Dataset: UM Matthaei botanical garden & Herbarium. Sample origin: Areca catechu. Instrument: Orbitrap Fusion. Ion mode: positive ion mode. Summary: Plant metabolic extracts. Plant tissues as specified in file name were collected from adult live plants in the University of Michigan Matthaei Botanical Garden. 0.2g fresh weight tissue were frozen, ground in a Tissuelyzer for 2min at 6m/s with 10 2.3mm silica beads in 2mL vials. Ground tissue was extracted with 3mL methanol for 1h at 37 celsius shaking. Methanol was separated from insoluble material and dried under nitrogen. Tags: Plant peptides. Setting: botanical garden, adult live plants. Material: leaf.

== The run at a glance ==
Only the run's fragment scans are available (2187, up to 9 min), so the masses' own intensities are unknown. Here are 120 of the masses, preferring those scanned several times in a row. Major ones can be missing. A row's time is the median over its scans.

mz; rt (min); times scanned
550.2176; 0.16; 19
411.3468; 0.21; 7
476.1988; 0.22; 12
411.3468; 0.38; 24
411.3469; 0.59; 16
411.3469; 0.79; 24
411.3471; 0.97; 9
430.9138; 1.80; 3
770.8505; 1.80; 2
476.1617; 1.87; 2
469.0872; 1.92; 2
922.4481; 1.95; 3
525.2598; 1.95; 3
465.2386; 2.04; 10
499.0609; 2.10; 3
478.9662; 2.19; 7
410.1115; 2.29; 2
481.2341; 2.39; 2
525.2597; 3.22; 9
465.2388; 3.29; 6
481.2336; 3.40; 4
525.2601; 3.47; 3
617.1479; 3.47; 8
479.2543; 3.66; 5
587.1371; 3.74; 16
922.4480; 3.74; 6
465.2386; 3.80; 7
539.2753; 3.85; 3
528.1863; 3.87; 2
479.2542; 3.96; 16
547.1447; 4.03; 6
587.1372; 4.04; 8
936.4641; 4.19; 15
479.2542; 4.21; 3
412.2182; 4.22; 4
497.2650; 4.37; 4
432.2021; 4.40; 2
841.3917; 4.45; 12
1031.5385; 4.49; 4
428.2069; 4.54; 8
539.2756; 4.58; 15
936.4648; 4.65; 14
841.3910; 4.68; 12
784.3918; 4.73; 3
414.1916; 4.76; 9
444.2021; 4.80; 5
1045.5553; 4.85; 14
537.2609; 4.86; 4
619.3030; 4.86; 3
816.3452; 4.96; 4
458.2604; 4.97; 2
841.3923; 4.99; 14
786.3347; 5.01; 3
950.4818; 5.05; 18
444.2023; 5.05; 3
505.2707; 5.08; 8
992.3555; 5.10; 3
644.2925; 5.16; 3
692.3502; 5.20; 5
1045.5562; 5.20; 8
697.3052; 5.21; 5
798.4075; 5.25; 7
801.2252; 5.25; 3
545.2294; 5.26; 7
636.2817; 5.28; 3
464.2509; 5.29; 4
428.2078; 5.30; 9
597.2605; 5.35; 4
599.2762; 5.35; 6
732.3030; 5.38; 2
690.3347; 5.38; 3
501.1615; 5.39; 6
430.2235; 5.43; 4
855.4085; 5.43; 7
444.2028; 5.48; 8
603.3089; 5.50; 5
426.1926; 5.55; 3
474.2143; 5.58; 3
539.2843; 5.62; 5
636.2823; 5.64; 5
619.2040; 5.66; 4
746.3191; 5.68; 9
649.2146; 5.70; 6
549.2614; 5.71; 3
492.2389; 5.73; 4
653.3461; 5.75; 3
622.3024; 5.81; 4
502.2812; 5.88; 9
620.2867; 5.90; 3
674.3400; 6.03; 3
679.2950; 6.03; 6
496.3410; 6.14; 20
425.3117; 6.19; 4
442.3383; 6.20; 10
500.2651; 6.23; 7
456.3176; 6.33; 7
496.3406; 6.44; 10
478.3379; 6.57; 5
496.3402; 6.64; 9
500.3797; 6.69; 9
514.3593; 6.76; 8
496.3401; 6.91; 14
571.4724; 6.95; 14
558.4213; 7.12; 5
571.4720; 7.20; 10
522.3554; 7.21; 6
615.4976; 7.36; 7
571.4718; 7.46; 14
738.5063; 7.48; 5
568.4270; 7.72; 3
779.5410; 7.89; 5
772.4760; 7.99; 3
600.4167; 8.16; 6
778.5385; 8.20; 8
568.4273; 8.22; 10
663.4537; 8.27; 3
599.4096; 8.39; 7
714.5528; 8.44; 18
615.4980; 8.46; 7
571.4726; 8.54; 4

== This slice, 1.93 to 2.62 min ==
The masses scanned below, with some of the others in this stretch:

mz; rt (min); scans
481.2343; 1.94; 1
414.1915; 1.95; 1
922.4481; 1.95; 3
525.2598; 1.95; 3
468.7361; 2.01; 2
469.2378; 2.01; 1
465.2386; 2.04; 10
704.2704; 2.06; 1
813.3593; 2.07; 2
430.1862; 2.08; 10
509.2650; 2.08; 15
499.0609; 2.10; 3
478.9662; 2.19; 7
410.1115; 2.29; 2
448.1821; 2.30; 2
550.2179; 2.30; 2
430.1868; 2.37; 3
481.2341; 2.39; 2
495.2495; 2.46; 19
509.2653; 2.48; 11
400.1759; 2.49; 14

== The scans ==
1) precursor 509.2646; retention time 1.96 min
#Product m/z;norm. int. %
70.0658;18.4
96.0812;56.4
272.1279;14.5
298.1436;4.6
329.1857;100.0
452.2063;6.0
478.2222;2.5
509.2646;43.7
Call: Ion C29H37N2O6+, likely [M+H]+ of C29H36N2O6; structure open. Estimated probability 0.70.
Annotated peaks:
  509.2646: C29H37N2O6+ (precursor)
  452.2063: C26H30NO6+ (loss of C3H7N)
  329.1857: C19H25N2O3+
  298.1436: C18H20NO3+
  272.1279: C16H18NO3+
  96.0812: C6H10N+
  70.0658: C4H8N+

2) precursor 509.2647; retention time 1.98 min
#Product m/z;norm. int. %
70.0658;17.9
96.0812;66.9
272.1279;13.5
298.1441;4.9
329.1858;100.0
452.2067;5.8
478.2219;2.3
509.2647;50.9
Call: Ion C29H37N2O6+, likely [M+H]+ of C29H36N2O6; structure open. Estimated probability 0.70.
Annotated peaks:
  509.2647: C29H37N2O6+ (precursor)
  452.2067: C26H30NO6+ (loss of C3H7N)
  329.1858: C19H25N2O3+
  298.1441: C18H20NO3+
  272.1279: C16H18NO3+
  96.0812: C6H10N+
  70.0658: C4H8N+

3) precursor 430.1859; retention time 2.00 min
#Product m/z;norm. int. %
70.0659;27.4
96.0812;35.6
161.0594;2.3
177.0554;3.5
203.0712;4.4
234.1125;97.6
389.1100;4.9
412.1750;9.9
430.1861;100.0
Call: Ion formula probably C23H28NO7+. This ion alone may not settle the call. Estimated probability 0.60.
Annotated peaks:
  430.1861: C23H28NO7+ (precursor)
  412.1750: C23H26NO6+ (loss of H2O)
  234.1125: C13H16NO3+
  203.0712: C12H11O3+
  96.0812: C6H10N+
  70.0659: C4H8N+

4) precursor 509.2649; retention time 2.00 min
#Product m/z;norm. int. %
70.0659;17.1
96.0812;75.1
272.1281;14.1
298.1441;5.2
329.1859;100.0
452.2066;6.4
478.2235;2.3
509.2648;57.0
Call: Ion C29H37N2O6+, likely [M+H]+ of C29H36N2O6; structure open. Estimated probability 0.70.
Annotated peaks:
  509.2648: C29H37N2O6+ (precursor)
  452.2066: C26H30NO6+ (loss of C3H7N)
  329.1859: C19H25N2O3+
  298.1441: C18H20NO3+
  272.1281: C16H18NO3+
  96.0812: C6H10N+
  70.0659: C4H8N+

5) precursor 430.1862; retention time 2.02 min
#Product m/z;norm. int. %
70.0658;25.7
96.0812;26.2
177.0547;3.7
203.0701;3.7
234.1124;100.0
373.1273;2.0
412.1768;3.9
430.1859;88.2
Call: Ion formula probably C23H28NO7+. This ion alone may not settle the call. Estimated probability 0.64.
Annotated peaks:
  430.1859: C23H28NO7+ (precursor)
  234.1124: C13H16NO3+
  96.0812: C6H10N+
  70.0658: C4H8N+

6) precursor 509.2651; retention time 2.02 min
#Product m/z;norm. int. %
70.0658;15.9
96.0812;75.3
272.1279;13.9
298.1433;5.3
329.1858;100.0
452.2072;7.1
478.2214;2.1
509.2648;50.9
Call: Ion C29H37N2O6+, likely [M+H]+ of C29H36N2O6; structure open. Estimated probability 0.70.
Annotated peaks:
  509.2648: C29H37N2O6+ (precursor)
  452.2072: C26H30NO6+ (loss of C3H7N)
  329.1858: C19H25N2O3+
  298.1433: C18H20NO3+
  272.1279: C16H18NO3+
  96.0812: C6H10N+
  70.0658: C4H8N+

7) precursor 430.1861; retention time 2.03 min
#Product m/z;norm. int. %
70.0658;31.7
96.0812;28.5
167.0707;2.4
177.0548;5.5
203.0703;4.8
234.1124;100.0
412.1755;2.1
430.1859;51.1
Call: Ion formula probably C23H28NO7+. This ion alone may not settle the call. Estimated probability 0.71.
Annotated peaks:
  430.1859: C23H28NO7+ (precursor)
  234.1124: C13H16NO3+
  203.0703: C12H11O3+
  177.0548: C10H9O3+
  96.0812: C6H10N+
  70.0658: C4H8N+

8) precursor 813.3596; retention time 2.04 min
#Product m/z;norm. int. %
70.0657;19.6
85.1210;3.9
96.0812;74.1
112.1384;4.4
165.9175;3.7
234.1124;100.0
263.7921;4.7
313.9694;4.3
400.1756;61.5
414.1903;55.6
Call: Fragments with one fitting formula: 96.0812 C6H10N+, 70.0657 C4H8N+. Commonly read as 70.0657 (proline immonium), though other structures fit.

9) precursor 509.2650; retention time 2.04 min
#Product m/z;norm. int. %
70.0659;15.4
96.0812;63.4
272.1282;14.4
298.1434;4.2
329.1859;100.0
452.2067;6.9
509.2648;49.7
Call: Ion C29H37N2O6+, likely [M+H]+ of C29H36N2O6; structure open. Estimated probability 0.70.
Annotated peaks:
  509.2648: C29H37N2O6+ (precursor)
  452.2067: C26H30NO6+ (loss of C3H7N)
  329.1859: C19H25N2O3+
  298.1434: C18H20NO3+
  272.1282: C16H18NO3+
  96.0812: C6H10N+
  70.0659: C4H8N+

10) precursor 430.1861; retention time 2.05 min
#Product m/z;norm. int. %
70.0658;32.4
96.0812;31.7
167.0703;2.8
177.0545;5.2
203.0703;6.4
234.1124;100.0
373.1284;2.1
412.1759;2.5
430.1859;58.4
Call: Ion formula probably C23H28NO7+. This ion alone may not settle the call. Estimated probability 0.75.
Annotated peaks:
  430.1859: C23H28NO7+ (precursor)
  234.1124: C13H16NO3+
  203.0703: C12H11O3+
  177.0545: C10H9O3+
  96.0812: C6H10N+
  70.0658: C4H8N+

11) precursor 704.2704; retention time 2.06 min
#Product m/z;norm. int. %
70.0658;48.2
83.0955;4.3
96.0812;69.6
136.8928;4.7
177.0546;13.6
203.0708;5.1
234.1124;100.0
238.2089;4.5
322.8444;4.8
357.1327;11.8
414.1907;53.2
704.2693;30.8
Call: Ion formula probably C38H42NO12+. This ion alone may not settle the call. Estimated probability 0.66.
Annotated peaks:
  704.2693: C38H42NO12+ (precursor)
  414.1907: C23H28NO6+
  357.1327: C20H21O6+
  234.1124: C13H16NO3+
  203.0708: C12H11O3+
  177.0546: C10H9O3+
  96.0812: C6H10N+
  70.0658: C4H8N+

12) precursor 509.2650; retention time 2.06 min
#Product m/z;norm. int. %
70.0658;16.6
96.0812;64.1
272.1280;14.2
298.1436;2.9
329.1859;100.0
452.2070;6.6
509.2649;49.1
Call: Ion C29H37N2O6+, likely [M+H]+ of C29H36N2O6; structure open. Estimated probability 0.70.
Annotated peaks:
  509.2649: C29H37N2O6+ (precursor)
  452.2070: C26H30NO6+ (loss of C3H7N)
  329.1859: C19H25N2O3+
  272.1280: C16H18NO3+
  96.0812: C6H10N+
  70.0658: C4H8N+

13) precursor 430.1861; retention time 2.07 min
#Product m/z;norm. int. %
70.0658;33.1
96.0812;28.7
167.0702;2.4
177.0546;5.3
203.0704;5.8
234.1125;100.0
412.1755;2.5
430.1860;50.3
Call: Ion formula probably C23H28NO7+. This ion alone may not settle the call. Estimated probability 0.60.
Annotated peaks:
  430.1860: C23H28NO7+ (precursor)
  234.1125: C13H16NO3+
  203.0704: C12H11O3+
  177.0546: C10H9O3+
  96.0812: C6H10N+
  70.0658: C4H8N+

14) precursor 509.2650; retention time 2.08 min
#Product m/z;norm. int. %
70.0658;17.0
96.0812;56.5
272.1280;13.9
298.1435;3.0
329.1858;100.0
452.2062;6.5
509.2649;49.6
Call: Ion C29H37N2O6+, likely [M+H]+ of C29H36N2O6; structure open. Estimated probability 0.70.
Annotated peaks:
  509.2649: C29H37N2O6+ (precursor)
  452.2062: C26H30NO6+ (loss of C3H7N)
  329.1858: C19H25N2O3+
  272.1280: C16H18NO3+
  96.0812: C6H10N+
  70.0658: C4H8N+

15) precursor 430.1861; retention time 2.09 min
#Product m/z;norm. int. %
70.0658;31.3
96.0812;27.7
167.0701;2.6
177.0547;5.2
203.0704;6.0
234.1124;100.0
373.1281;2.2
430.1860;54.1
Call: Ion formula probably C23H28NO7+. This ion alone may not settle the call. Estimated probability 0.70.
Annotated peaks:
  430.1860: C23H28NO7+ (precursor)
  234.1124: C13H16NO3+
  203.0704: C12H11O3+
  177.0547: C10H9O3+
  96.0812: C6H10N+
  70.0658: C4H8N+

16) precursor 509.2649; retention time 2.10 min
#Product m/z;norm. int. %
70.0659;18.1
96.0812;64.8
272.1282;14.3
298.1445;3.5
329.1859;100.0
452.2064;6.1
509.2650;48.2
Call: Ion C29H37N2O6+, likely [M+H]+ of C29H36N2O6; structure open. Estimated probability 0.70.
Annotated peaks:
  509.2650: C29H37N2O6+ (precursor)
  452.2064: C26H30NO6+ (loss of C3H7N)
  329.1859: C19H25N2O3+
  272.1282: C16H18NO3+
  96.0812: C6H10N+
  70.0659: C4H8N+

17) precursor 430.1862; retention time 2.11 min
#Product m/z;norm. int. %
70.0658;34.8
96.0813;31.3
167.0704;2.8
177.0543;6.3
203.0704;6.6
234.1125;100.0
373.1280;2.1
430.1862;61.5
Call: Ion formula probably C23H28NO7+. This ion alone may not settle the call. Estimated probability 0.85.
Annotated peaks:
  430.1862: C23H28NO7+ (precursor)
  234.1125: C13H16NO3+
  203.0704: C12H11O3+
  177.0543: C10H9O3+
  96.0813: C6H10N+
  70.0658: C4H8N+

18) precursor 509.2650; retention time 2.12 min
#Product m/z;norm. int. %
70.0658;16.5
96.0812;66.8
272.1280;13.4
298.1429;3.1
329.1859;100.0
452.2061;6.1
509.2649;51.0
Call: Ion C29H37N2O6+, likely [M+H]+ of C29H36N2O6; structure open. Estimated probability 0.70.
Annotated peaks:
  509.2649: C29H37N2O6+ (precursor)
  452.2061: C26H30NO6+ (loss of C3H7N)
  329.1859: C19H25N2O3+
  272.1280: C16H18NO3+
  96.0812: C6H10N+
  70.0658: C4H8N+

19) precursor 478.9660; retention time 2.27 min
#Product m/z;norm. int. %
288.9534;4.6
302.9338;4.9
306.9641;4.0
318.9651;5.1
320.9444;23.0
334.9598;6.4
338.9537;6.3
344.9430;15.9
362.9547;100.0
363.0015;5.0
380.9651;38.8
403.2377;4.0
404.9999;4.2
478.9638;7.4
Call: Likely inorganic or metal-containing ion. Estimated probability 0.80.

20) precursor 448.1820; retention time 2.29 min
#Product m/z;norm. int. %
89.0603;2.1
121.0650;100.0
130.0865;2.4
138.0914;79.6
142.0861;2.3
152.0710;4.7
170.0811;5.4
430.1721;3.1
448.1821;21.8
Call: Ion formula probably C19H30NO11+. Estimated probability 0.59.
Annotated peaks:
  448.1821: C19H30NO11+ (precursor)
  170.0811: C8H12NO3+
  152.0710: C8H10NO2+
  138.0914: C8H12NO+
  121.0650: C8H9O+

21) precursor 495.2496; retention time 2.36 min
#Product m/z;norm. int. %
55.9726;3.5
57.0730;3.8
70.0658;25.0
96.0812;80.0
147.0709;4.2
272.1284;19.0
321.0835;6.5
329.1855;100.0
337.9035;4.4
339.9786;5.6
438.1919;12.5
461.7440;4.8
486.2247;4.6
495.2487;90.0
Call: Ion formula probably C28H35N2O6+. Estimated probability 0.77.
Annotated peaks:
  495.2487: C28H35N2O6+ (precursor)
  438.1919: C25H28NO6+ (loss of C3H7N)
  329.1855: C19H25N2O3+
  272.1284: C16H18NO3+
  96.0812: C6H10N+
  70.0658: C4H8N+

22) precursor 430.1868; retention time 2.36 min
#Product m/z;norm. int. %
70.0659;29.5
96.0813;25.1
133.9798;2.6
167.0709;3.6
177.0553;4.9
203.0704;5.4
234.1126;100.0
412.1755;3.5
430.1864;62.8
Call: Ion C23H28NO7+; neutral C23H27NO7, RDBE 11; structure open.
Annotated peaks:
  430.1864: C23H28NO7+ (precursor)
  234.1126: C13H16NO3+
  203.0704: C12H11O3+
  177.0553: C10H9O3+
  96.0813: C6H10N+
  70.0659: C4H8N+

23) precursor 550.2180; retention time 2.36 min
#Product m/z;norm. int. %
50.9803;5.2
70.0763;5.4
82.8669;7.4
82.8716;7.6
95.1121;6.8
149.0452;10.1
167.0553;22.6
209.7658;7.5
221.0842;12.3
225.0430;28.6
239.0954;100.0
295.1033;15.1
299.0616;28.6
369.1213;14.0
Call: Likely siloxane background ion. Estimated probability 0.95.

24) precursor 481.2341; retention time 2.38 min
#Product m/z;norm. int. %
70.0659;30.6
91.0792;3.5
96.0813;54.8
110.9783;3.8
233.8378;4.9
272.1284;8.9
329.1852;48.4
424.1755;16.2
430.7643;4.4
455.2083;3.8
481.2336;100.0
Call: Ion C27H33N2O6+, likely [M+H]+ of C27H32N2O6; structure open. Estimated probability 0.78.
Annotated peaks:
  481.2336: C27H33N2O6+ (precursor)
  424.1755: C24H26NO6+ (loss of C3H7N)
  272.1284: C16H18NO3+
  96.0813: C6H10N+
  70.0659: C4H8N+

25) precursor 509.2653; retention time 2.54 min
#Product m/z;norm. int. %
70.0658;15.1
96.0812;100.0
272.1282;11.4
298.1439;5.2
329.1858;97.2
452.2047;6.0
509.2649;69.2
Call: Ion C29H37N2O6+, likely [M+H]+ of C29H36N2O6; structure open. Estimated probability 0.70.
Annotated peaks:
  509.2649: C29H37N2O6+ (precursor)
  329.1858: C19H25N2O3+
  298.1439: C18H20NO3+
  272.1282: C16H18NO3+
  96.0812: C6H10N+
  70.0658: C4H8N+

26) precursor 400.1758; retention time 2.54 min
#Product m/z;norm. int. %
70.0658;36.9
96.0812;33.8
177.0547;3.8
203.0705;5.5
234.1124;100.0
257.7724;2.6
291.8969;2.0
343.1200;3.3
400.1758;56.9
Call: Ion C22H26NO6+; neutral C22H25NO6, RDBE 11; structure open.
Annotated peaks:
  400.1758: C22H26NO6+ (precursor)
  234.1124: C13H16NO3+
  203.0705: C12H11O3+
  96.0812: C6H10N+
  70.0658: C4H8N+

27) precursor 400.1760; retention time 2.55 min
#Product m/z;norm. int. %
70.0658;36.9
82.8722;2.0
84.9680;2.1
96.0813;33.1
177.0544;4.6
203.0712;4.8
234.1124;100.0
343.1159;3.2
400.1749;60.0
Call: Ion C22H26NO6+; neutral C22H25NO6, RDBE 11; structure open.
Annotated peaks:
  400.1749: C22H26NO6+ (precursor)
  234.1124: C13H16NO3+
  203.0712: C12H11O3+
  177.0544: C10H9O3+
  96.0813: C6H10N+
  70.0658: C4H8N+

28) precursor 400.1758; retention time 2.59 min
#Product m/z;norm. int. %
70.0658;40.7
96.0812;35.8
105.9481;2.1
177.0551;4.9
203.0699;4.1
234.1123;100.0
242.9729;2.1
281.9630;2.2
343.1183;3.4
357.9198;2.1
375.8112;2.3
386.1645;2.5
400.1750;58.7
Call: Formula only (level 4): C22H25NO6, [M+H]+.
Annotated peaks:
  400.1750: C22H26NO6+ (precursor)
  234.1123: C13H16NO3+
  203.0699: C12H11O3+
  177.0551: C10H9O3+
  96.0812: C6H10N+
  70.0658: C4H8N+

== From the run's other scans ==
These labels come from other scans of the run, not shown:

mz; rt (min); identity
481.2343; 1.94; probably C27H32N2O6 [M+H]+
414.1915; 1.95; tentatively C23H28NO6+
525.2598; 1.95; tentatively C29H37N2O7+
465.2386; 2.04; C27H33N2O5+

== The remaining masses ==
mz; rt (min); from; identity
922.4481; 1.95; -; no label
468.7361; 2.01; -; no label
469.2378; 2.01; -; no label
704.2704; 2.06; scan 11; tentatively C38H42NO12+
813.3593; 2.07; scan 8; no label
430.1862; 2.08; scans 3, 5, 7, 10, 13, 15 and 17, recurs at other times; tentatively C23H28NO7+ (perhaps background, or a peak's tail)
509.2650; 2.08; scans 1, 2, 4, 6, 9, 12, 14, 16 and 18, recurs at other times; probably C29H36N2O6 [M+H]+ (perhaps background, or a peak's tail)
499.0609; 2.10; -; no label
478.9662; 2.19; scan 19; probably an inorganic or metal-containing ion
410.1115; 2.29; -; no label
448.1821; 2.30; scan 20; tentatively C19H30NO11+
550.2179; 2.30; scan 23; probably a siloxane background ion
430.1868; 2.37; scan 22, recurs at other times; C23H28NO7+ (perhaps background, or a peak's tail)
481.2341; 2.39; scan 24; probably C27H32N2O6 [M+H]+
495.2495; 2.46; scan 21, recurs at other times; tentatively C28H35N2O6+ (perhaps background, or a peak's tail)
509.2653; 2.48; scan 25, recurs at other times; probably C29H36N2O6 [M+H]+ (perhaps background, or a peak's tail)
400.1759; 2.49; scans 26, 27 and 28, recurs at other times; probably C22H25NO6 [M+H]+ (perhaps background, or a peak's tail)